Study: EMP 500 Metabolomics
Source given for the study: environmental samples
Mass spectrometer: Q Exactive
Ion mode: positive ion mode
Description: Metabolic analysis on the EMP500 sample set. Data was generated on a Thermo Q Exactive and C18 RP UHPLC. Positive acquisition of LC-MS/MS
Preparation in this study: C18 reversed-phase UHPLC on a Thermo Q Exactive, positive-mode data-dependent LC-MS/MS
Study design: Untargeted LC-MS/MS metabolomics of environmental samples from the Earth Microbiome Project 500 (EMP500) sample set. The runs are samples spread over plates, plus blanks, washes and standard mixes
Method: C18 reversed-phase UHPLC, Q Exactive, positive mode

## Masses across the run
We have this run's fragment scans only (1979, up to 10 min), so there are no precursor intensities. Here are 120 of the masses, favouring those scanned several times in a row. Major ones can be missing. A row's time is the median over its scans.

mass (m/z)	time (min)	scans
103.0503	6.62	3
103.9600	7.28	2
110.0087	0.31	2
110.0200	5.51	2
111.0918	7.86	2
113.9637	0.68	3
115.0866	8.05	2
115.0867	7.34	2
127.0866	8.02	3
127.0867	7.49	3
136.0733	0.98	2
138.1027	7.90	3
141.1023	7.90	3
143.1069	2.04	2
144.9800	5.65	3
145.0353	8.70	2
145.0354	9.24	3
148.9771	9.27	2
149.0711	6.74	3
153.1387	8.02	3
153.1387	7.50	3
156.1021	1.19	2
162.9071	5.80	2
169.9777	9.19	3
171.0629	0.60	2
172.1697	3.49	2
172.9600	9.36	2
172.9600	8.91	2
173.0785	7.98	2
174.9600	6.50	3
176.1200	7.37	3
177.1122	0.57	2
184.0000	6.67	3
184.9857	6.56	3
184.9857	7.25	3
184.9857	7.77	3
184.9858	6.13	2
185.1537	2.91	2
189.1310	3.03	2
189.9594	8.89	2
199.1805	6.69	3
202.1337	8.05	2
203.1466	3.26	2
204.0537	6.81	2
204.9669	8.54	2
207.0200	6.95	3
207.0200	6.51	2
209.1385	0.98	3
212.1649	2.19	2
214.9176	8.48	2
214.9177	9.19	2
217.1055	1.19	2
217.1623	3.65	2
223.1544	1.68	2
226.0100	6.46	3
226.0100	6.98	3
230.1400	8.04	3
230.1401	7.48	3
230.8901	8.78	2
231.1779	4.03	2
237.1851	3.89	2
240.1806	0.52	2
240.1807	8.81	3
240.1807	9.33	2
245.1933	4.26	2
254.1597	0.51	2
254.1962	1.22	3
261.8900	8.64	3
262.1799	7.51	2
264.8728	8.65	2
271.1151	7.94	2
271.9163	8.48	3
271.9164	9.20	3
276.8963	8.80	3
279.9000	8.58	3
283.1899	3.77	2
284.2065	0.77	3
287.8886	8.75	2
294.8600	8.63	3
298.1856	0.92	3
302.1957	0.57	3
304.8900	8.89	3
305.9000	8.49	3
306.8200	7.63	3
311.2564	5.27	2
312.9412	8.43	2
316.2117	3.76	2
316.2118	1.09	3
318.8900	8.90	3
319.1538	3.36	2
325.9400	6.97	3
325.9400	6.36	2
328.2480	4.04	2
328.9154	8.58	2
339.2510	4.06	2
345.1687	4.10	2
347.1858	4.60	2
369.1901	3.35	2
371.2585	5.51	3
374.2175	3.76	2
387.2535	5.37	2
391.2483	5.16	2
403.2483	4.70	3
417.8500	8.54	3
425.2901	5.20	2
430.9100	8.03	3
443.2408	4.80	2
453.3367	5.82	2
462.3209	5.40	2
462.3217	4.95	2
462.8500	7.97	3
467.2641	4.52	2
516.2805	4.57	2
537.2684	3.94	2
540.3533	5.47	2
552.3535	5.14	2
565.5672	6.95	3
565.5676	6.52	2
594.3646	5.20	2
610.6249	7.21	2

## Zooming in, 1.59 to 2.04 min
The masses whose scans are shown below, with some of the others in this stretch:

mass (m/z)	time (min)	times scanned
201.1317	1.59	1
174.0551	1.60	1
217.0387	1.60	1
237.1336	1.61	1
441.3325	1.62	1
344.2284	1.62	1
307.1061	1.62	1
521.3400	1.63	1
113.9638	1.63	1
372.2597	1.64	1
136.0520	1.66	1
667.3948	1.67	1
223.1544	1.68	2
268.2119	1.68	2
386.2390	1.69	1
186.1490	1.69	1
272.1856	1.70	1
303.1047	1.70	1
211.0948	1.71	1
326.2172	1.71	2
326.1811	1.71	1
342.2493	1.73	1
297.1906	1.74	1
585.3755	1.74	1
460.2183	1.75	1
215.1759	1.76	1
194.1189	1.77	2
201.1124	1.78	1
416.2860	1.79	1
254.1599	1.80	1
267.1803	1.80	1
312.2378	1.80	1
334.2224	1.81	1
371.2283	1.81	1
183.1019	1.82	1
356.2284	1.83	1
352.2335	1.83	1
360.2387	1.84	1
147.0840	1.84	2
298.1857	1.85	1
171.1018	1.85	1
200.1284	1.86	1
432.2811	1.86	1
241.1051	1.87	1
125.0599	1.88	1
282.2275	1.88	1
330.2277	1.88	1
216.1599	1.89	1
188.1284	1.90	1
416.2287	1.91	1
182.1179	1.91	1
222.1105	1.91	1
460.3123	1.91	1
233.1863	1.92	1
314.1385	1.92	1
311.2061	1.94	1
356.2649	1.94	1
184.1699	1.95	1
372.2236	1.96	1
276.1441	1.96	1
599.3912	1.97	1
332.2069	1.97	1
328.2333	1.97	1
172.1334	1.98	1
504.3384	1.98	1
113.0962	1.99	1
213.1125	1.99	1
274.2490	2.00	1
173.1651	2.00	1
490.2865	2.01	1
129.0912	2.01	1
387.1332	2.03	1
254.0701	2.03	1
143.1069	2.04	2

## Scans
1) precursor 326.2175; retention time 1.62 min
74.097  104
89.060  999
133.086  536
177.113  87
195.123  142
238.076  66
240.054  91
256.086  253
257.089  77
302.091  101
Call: Ion formula probably C14H32NO7+.
Peak assignments:
- 89.060 C4H9O2+
- 133.086 C6H13O3+
- 177.113 C8H17O4+
- 195.123 C8H19O5+

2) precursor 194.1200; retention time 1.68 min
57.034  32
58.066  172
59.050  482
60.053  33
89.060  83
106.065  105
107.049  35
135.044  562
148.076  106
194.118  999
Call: Fragments with one fitting formula: 89.060 C4H9O2+, 59.050 C3H7O+, 58.066 C3H8N+, 57.034 C3H5O+.

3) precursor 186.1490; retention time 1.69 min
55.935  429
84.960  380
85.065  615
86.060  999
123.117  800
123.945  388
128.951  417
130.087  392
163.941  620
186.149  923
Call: Ion formula C10H20NO2+; adduct and structure open.

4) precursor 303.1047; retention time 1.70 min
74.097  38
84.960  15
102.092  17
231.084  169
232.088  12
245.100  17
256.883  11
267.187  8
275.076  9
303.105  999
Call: Ion formula probably C11H20NaO8+. This scan alone may not settle the call.
Peak assignments:
- 231.084 C8H16NaO6+ (C3H4O2 lost)
- 245.100 C9H18NaO6+ (C2H2O2 lost)
- 303.105 C11H20NaO8+ precursor

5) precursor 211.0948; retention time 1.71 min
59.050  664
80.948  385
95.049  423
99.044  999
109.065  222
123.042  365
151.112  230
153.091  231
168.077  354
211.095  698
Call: Likely formula C9H16O4 ([M+Na]+, ion C9H16NaO4+).
Peak assignments:
- 59.050 C3H7O+
- 95.049 C6H7O+
- 99.044 C5H7O2+
- 109.065 C7H9O+
- 123.042 C5H8NaO2+ (C4H8O2 lost)
- 153.091 C9H13O2+
- 211.095 C9H16NaO4+ precursor

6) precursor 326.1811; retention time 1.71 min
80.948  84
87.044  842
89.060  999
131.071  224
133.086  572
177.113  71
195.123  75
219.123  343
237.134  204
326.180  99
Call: Ion formula probably C13H28NO8+. This scan alone may not settle the call.
Peak assignments:
- 87.044 C4H7O2+
- 89.060 C4H9O2+
- 131.071 C6H11O3+
- 133.086 C6H13O3+
- 177.113 C8H17O4+
- 195.123 C8H19O5+
- 219.123 C10H19O5+
- 237.134 C10H21O6+ (C3H7NO2 lost)
- 326.180 C13H28NO8+ precursor

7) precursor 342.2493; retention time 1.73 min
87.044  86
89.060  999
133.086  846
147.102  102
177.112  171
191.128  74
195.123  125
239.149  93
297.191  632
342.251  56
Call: Likely formula C15H32O7 ([M+NH4]+, ion C15H36NO7+).
Peak assignments:
- 87.044 C4H7O2+
- 89.060 C4H9O2+
- 133.086 C6H13O3+
- 147.102 C7H15O3+
- 177.112 C8H17O4+
- 195.123 C8H19O5+
- 239.149 C10H23O6+
- 297.191 C13H29O7+ (C2H7N lost)
- 342.251 C15H36NO7+ precursor

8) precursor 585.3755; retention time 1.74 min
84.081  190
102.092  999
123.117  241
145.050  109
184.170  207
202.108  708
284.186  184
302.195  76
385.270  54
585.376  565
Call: Likely formula C30H52N2O9 ([M+H]+, ion C30H53N2O9+).
Peak assignments:
- 84.081 C5H10N+
- 102.092 C5H12NO+
- 123.117 C9H15+
- 145.050 C6H9O4+
- 184.170 C11H22NO+
- 202.108 C9H16NO4+
- 284.186 C15H26NO4+
- 302.195 C15H28NO5+
- 385.270 C20H37N2O5+
- 585.376 C30H53N2O9+ precursor

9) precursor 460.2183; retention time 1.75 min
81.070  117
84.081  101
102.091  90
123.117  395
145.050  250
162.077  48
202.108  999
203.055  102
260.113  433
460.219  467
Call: Ion formula probably C21H34NO10+.
Peak assignments:
- 81.070 C6H9+
- 84.081 C5H10N+
- 102.091 C5H12NO+
- 123.117 C9H15+
- 145.050 C6H9O4+
- 162.077 C6H12NO4+
- 202.108 C9H16NO4+
- 203.055 C8H11O6+
- 260.113 C11H18NO6+
- 460.219 C21H34NO10+ precursor
Chance of each structure for C21H33NO10 [M+H]+:
- CC1(C)CC(OC(=O)CCC(=O)O)CC(C)(C)N1CCOC(=O)CCC(=O)OCC(=O)O (in silico) (0.11)
- none of these (0.89)

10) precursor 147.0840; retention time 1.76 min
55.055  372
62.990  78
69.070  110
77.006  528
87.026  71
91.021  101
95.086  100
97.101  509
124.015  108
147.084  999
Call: Neutral losses: C4H8 to 91.021. Candidate ion formulas, none certain: C7H15OS+, score 0.66. The first would be C7H14OS as [M+H]+. If C7H15OS+: assigned product ions: 97.101 C7H13+, 95.086 C7H11+, 91.021 C3H7OS+, 87.026 C4H7S+, 77.006 C2H5OS+, 69.070 C5H9+, 62.990 CH3OS+, 55.055 C4H7+.

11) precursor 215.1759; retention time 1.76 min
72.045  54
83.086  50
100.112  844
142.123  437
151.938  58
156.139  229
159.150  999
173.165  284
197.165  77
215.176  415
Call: Likely N-(6-acetamidohexyl)propanamide, CCC(=O)NCCCCCCNC(C)=O (C11H22N2O2, [M+H]+). Likely class: Carboxylic acids and derivatives.
Peak assignments:
- 72.045 C3H6NO+
- 83.086 C6H11+
- 100.112 C6H14N+
- 142.123 C8H16NO+ (C3H7NO lost)
- 156.139 C9H18NO+ (C2H5NO lost)
- 159.150 C8H19N2O+ (C3H4O lost)
- 173.165 C9H21N2O+ (C2H2O lost)
- 197.165 C11H21N2O+ (H2O lost)
- 215.176 C11H23N2O2+ precursor
Chance of each structure for C11H22N2O2 [M+H]+:
- N-(6-acetamidohexyl)propanamide, CCC(=O)NCCCCCCNC(C)=O (0.73)
- none of these (0.27)

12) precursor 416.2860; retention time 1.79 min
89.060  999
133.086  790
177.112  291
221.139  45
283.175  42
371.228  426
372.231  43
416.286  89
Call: Likely formula C18H38O9 ([M+NH4]+, ion C18H42NO9+). Likely class: Organooxygen compounds.
Peak assignments:
- 89.060 C4H9O2+
- 133.086 C6H13O3+
- 177.112 C8H17O4+
- 221.139 C10H21O5+
- 283.175 C12H27O7+
- 371.228 C16H35O9+ (C2H7N lost)
- 416.286 C18H42NO9+ precursor
Chance of each structure for C18H38O9 [M+NH4]+:
- 3,6,9,12,15,18,21,24-octaoxahexacosan-1-ol, CCOCCOCCOCCOCCOCCOCCOCCOCCO (0.41)
- none of these (0.59)

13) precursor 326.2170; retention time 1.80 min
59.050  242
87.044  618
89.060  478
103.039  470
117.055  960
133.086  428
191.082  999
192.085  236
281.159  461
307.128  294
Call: Ion formula probably C14H32NO7+.
Peak assignments:
- 59.050 C3H7O+
- 87.044 C4H7O2+
- 89.060 C4H9O2+
- 103.039 C4H7O3+
- 117.055 C5H9O3+
- 133.086 C6H13O3+
- 281.159 C12H25O7+ (C2H7N lost)

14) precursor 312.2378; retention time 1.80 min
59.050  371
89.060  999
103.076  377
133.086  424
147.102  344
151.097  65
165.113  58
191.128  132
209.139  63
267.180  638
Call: Ion formula probably C14H34NO6+. This spectrum alone may not be enough to confirm it.
Peak assignments:
- 59.050 C3H7O+
- 89.060 C4H9O2+
- 103.076 C5H11O2+
- 133.086 C6H13O3+
- 147.102 C7H15O3+
- 151.097 C6H15O4+
- 165.113 C7H17O4+
- 209.139 C9H21O5+
- 267.180 C12H27O6+ (C2H7N lost)

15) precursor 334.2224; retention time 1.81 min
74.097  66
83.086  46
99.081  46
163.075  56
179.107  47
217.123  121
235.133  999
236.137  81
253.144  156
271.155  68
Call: Ion formula probably C16H32NO6+.
Peak assignments:
- 83.086 C6H11+
- 99.081 C6H11O+
- 163.075 C10H11O2+
- 179.107 C11H15O2+
- 217.123 C14H17O2+
- 235.133 C14H19O3+
- 253.144 C14H21O4+
- 271.155 C14H23O5+

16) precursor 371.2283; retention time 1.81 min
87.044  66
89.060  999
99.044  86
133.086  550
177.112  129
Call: Likely Octaethylene glycol, OCCOCCOCCOCCOCCOCCOCCOCCO (C16H34O9, [M+H]+). Likely class: Organooxygen compounds.
Peak assignments:
- 87.044 C4H7O2+
- 89.060 C4H9O2+
- 99.044 C5H7O2+
- 133.086 C6H13O3+
- 177.112 C8H17O4+
Chance of each structure for C16H34O9 [M+H]+:
- Octaethylene glycol, OCCOCCOCCOCCOCCOCCOCCOCCO (0.73)
- none of these (0.27)

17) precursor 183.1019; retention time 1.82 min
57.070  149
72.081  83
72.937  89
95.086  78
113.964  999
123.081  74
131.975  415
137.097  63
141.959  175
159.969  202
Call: Reads as inorganic or metal-containing ion.

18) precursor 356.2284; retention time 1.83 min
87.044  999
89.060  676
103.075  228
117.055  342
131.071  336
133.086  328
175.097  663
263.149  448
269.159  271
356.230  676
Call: Likely formula C15H30O8 ([M+NH4]+, ion C15H34NO8+).
Peak assignments:
- 87.044 C4H7O2+
- 89.060 C4H9O2+
- 103.075 C5H11O2+
- 117.055 C5H9O3+
- 131.071 C6H11O3+
- 133.086 C6H13O3+
- 175.097 C8H15O4+
- 263.149 C12H23O6+
- 269.159 C11H25O7+ (C4H9NO lost)
- 356.230 C15H34NO8+ precursor

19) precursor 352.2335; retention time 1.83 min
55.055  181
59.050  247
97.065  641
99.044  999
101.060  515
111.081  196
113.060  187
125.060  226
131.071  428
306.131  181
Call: Likely formula C16H30O7 ([M+NH4]+, ion C16H34NO7+).
Peak assignments:
- 55.055 C4H7+
- 59.050 C3H7O+
- 97.065 C6H9O+
- 99.044 C5H7O2+
- 101.060 C5H9O2+
- 111.081 C7H11O+
- 113.060 C6H9O2+
- 125.060 C7H9O2+
- 131.071 C6H11O3+

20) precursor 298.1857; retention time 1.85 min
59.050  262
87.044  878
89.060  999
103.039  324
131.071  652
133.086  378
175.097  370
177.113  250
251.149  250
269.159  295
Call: Likely formula C12H24O7 ([M+NH4]+, ion C12H28NO7+).
Peak assignments:
- 59.050 C3H7O+
- 87.044 C4H7O2+
- 89.060 C4H9O2+
- 103.039 C4H7O3+
- 131.071 C6H11O3+
- 133.086 C6H13O3+
- 177.113 C8H17O4+
- 251.149 C11H23O6+ (CH5NO lost)
- 269.159 C11H25O7+ (CH3N lost)

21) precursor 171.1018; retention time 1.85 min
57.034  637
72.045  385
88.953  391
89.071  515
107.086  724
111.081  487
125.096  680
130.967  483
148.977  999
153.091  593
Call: Likely formula C9H14O3 ([M+H]+, ion C9H15O3+).
Peak assignments:
- 57.034 C3H5O+
- 107.086 C8H11+ (CH2O2 + H2O lost)
- 111.081 C7H11O+ (C2H4O2 lost)
- 125.096 C8H13O+ (CH2O2 lost)
- 153.091 C9H13O2+ (H2O lost)

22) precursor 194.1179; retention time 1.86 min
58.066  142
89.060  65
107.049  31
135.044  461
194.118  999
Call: Likely formula C11H16NO2 ([M]+, ion C11H16NO2+).
Peak assignments:
- 58.066 C3H8N+
- 107.049 C7H7O+ (C4H9NO lost)
- 135.044 C8H7O2+ (C3H9N lost)
- 194.118 C11H16NO2+ precursor
Chance of each structure for C11H16NO2 [M]+:
- (4-carboxyphenyl)methyl-trimethylazanium, C[N+](C)(C)Cc1ccc(C(=O)O)cc1 (0.57)
- (3-carboxyphenyl)methyl-trimethylazanium, C[N+](C)(C)Cc1cccc(C(=O)O)c1 (0.06)
- none of these (0.37)

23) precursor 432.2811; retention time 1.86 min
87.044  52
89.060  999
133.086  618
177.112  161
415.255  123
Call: Likely Nonaethylene glycol, OCCOCCOCCOCCOCCOCCOCCOCCOCCO (C18H38O10, [M+NH4]+). Likely class: Organooxygen compounds.
Peak assignments:
- 87.044 C4H7O2+
- 89.060 C4H9O2+
- 133.086 C6H13O3+
- 177.112 C8H17O4+
- 415.255 C18H39O10+ (NH3 lost)
Chance of each structure for C18H38O10 [M+NH4]+:
- Nonaethylene glycol, OCCOCCOCCOCCOCCOCCOCCOCCOCCO (0.88)
- none of these (0.12)

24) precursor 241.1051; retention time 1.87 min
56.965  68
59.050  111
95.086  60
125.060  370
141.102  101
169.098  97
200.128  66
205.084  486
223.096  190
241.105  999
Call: Ion formula probably C10H18NaO5+. This ion alone may not settle the call.
Peak assignments:
- 59.050 C3H7O+
- 95.086 C7H11+
- 125.060 C7H9O2+
- 241.105 C10H18NaO5+ precursor

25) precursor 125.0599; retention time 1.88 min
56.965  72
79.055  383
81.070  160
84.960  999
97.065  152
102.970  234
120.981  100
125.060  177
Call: Ion formula probably C7H9O2+. Much of the strong signal is not assigned to this ion.

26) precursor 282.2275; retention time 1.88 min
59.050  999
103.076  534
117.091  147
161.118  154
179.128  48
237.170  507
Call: Ion formula probably C13H32NO5+.
Peak assignments:
- 59.050 C3H7O+
- 103.076 C5H11O2+
- 117.091 C6H13O2+
- 179.128 C8H19O4+
- 237.170 C11H25O5+ (C2H7N lost)

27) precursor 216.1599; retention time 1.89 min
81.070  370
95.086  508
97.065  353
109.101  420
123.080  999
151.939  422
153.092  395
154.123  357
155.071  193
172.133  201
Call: Ion formula C11H22NO3+; adduct and structure open.
Peak assignments:
- 81.070 C6H9+
- 95.086 C7H11+
- 97.065 C6H9O+
- 109.101 C8H13+
- 123.080 C8H11O+
- 153.092 C9H13O2+
- 154.123 C9H16NO+ (C2H6O2 lost)
- 172.133 C9H18NO2+ (C2H4O lost)

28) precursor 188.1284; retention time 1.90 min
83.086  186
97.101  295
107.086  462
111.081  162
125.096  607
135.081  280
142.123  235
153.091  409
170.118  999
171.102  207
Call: [M+H]+ of C9H17NO3; best candidate, uncertain: 9-amino-9-oxononanoic acid, NC(=O)CCCCCCCC(=O)O. Likely class: Fatty Acyls.
Peak assignments:
- 83.086 C6H11+
- 97.101 C7H13+ (C2H5NO3 lost)
- 107.086 C8H11+
- 111.081 C7H11O+ (C2H7NO2 lost)
- 125.096 C8H13O+ (CH5NO2 lost)
- 135.081 C9H11O+ (2 H2O + NH3 lost)
- 142.123 C8H16NO+ (CH2O2 lost)
- 153.091 C9H13O2+ (H2O + NH3 lost)
- 170.118 C9H16NO2+ (H2O lost)
- 171.102 C9H15O3+ (NH3 lost)
Chance of each structure for C9H17NO3 [M+H]+:
- 9-amino-9-oxononanoic acid, NC(=O)CCCCCCCC(=O)O (0.52)
- 8-amino-7-oxononanoic acid, CC(N)C(=O)CCCCCC(=O)O (0.07)
- 8-amino-2-methyl-8-oxooctanoic acid, CC(CCCCCC(N)=O)C(=O)O (0.05)
- none of these (0.36)

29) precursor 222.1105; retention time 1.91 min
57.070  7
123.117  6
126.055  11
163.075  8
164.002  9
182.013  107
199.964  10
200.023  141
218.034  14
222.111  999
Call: Ion formula C10H17NNaO3+; adduct and structure open. This ion alone may not settle the call.

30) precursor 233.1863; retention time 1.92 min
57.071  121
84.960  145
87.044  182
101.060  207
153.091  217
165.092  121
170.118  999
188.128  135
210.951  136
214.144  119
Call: Ion formula probably C11H25N2O3+.
Peak assignments:
- 57.071 C4H9+
- 87.044 C4H7O2+
- 101.060 C5H9O2+
- 170.118 C9H16NO2+
- 188.128 C9H18NO3+ (C2H7N lost)

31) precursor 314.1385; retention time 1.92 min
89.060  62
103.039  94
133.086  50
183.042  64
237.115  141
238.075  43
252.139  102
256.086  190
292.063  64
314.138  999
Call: Ion formula probably C18H20NO4+.
Peak assignments:
- 103.039 C4H7O3+
- 237.115 C16H15NO+•
- 252.139 C17H18NO+ (CH2O3 lost)
- 314.138 C18H20NO4+ precursor

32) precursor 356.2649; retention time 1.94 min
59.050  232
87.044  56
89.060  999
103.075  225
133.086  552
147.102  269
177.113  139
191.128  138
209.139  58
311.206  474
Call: Ion formula probably C16H38NO7+. Likely class: Organooxygen compounds.
Peak assignments:
- 59.050 C3H7O+
- 87.044 C4H7O2+
- 89.060 C4H9O2+
- 103.075 C5H11O2+
- 133.086 C6H13O3+
- 147.102 C7H15O3+
- 177.113 C8H17O4+
- 191.128 C9H19O4+
- 209.139 C9H21O5+
- 311.206 C14H31O7+ (C2H7N lost)

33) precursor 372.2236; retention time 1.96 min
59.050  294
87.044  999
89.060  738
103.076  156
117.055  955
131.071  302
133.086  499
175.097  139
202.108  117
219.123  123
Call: Likely formula C15H30O9 ([M+NH4]+, ion C15H34NO9+).
Peak assignments:
- 59.050 C3H7O+
- 87.044 C4H7O2+
- 89.060 C4H9O2+
- 103.076 C5H11O2+
- 117.055 C5H9O3+
- 131.071 C6H11O3+
- 133.086 C6H13O3+
- 175.097 C8H15O4+
- 202.108 C9H16NO4+
Chance of each structure for C15H30O9 [M+NH4]+:
- O=C(O)CCOCCOCCOCCOCCOCCOCCO (0.12)
- CC(=O)OCCOCCOCCOCCOCCOCCOCO (in silico) (0.05)
- CC(=O)OCOCCOCCOCCOCCOCCOCCO (in silico) (0.04)
- none of these (0.79)

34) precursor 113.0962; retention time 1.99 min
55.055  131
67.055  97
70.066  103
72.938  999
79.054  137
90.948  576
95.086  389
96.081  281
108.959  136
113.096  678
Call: Neutral losses: H2O to 95.086. Fragments with one fitting formula: 95.086 C7H11+, 70.066 C4H8N+, 67.055 C5H7+, 55.055 C4H7+.

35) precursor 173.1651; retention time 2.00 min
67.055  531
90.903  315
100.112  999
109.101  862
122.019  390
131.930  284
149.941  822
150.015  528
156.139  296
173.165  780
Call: Ion formula probably C9H21N2O+. May be an in-source fragment.
Peak assignments:
- 67.055 C5H7+
- 100.112 C6H14N+ (C3H7NO lost)
- 109.101 C8H13+
- 156.139 C9H18NO+ (NH3 lost)
- 173.165 C9H21N2O+ precursor

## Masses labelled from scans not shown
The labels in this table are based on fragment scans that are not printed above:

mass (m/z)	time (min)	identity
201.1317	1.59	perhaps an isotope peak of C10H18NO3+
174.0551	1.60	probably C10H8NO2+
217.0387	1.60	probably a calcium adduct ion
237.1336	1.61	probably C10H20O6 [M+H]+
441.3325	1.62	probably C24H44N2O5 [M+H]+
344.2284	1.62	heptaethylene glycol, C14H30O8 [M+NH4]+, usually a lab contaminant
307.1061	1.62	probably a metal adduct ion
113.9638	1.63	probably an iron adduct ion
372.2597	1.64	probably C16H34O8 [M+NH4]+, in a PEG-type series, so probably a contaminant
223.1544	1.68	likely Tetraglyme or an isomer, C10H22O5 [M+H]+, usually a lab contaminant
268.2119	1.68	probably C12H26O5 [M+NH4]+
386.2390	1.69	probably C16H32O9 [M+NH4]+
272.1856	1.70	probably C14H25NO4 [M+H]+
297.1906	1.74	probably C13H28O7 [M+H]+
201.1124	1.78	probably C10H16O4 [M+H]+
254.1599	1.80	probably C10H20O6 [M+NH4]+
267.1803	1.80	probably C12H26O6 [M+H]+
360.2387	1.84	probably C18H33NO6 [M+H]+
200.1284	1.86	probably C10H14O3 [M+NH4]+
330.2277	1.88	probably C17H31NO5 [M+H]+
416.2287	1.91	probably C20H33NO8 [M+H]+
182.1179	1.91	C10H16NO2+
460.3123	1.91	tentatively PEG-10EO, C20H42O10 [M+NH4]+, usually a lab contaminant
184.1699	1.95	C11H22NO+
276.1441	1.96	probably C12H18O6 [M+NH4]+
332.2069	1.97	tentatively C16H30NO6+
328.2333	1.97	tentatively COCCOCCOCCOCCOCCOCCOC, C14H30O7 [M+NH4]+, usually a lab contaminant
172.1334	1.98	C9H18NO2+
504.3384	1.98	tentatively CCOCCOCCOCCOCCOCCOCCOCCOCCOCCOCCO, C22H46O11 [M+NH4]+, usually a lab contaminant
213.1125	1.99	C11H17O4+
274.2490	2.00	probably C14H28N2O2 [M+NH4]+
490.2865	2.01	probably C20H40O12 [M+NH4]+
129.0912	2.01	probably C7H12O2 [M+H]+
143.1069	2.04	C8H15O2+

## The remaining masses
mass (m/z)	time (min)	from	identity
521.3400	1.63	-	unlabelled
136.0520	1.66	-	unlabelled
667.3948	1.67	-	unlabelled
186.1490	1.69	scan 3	probably C10H20NO2+
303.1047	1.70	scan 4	tentatively C11H20NaO8+
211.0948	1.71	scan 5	probably C9H16O4 [M+Na]+
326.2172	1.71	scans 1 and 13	tentatively C14H32NO7+
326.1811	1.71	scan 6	tentatively C13H28NO8+
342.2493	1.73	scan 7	probably C15H32O7 [M+NH4]+
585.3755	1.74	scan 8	probably C30H52N2O9 [M+H]+
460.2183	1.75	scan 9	tentatively C21H34NO10+
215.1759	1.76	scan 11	likely N-(6-acetamidohexyl)propanamide, C11H22N2O2 [M+H]+, usually a lab contaminant
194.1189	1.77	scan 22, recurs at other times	probably C11H16NO2 [M]+ (perhaps background, or a peak's tail)
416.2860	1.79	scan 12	probably C18H38O9 [M+NH4]+, in a PEG-type series, so probably a contaminant
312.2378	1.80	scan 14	tentatively C14H34NO6+
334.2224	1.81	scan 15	tentatively C16H32NO6+
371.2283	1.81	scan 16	likely Octaethylene glycol, C16H34O9 [M+H]+, usually a lab contaminant
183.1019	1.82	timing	probably [M+H]+ of the molecule that gives 200.1284 (C10H14O3)
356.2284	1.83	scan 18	probably C15H30O8 [M+NH4]+
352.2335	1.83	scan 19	probably C16H30O7 [M+NH4]+
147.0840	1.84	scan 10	unlabelled
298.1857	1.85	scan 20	probably C12H24O7 [M+NH4]+
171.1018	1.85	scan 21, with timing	probably [M+H-NH3]+ of the molecule that gives 188.1284 (tentatively 9-amino-9-oxononanoic acid)
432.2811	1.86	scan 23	likely Nonaethylene glycol, C18H38O10 [M+NH4]+, usually a lab contaminant
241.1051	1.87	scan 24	tentatively C10H18NaO5+
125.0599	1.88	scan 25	tentatively C7H9O2+ (the spectrum may be mixed)
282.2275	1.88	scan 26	tentatively C13H32NO5+, in a PEG-type series, so probably a contaminant
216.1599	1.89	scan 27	C11H22NO3+
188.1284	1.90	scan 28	tentatively 9-amino-9-oxononanoic acid, C9H17NO3 [M+H]+
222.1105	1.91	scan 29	probably C10H17NNaO3+
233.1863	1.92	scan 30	tentatively C11H25N2O3+
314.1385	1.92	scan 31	tentatively C18H20NO4+
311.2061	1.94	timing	probably [M+H]+ of the molecule that gives 328.2333 (tentatively COCCOCCOCCOCCOCCOCCOC), usually a lab contaminant
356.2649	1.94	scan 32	tentatively C16H38NO7+
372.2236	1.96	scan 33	probably C15H30O9 [M+NH4]+
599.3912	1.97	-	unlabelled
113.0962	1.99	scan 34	unlabelled
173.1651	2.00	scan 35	tentatively C9H21N2O+
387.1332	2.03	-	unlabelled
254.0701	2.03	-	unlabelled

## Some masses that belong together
- At 1.86 min, 2 masses probably come from one molecule, C10H14O3: 200.1284 [M+NH4]+ and 183.1019 [M+H]+.
- At 1.90 min, 2 masses probably come from one molecule, tentatively 9-amino-9-oxononanoic acid (C9H17NO3): 188.1284 [M+H]+ and 171.1018 [M+H-NH3]+.
- At 1.97 min, 2 masses probably come from one molecule, tentatively COCCOCCOCCOCCOCCOCCOC (C14H30O7), usually a lab contaminant: 328.2333 [M+NH4]+ and 311.2061 [M+H]+.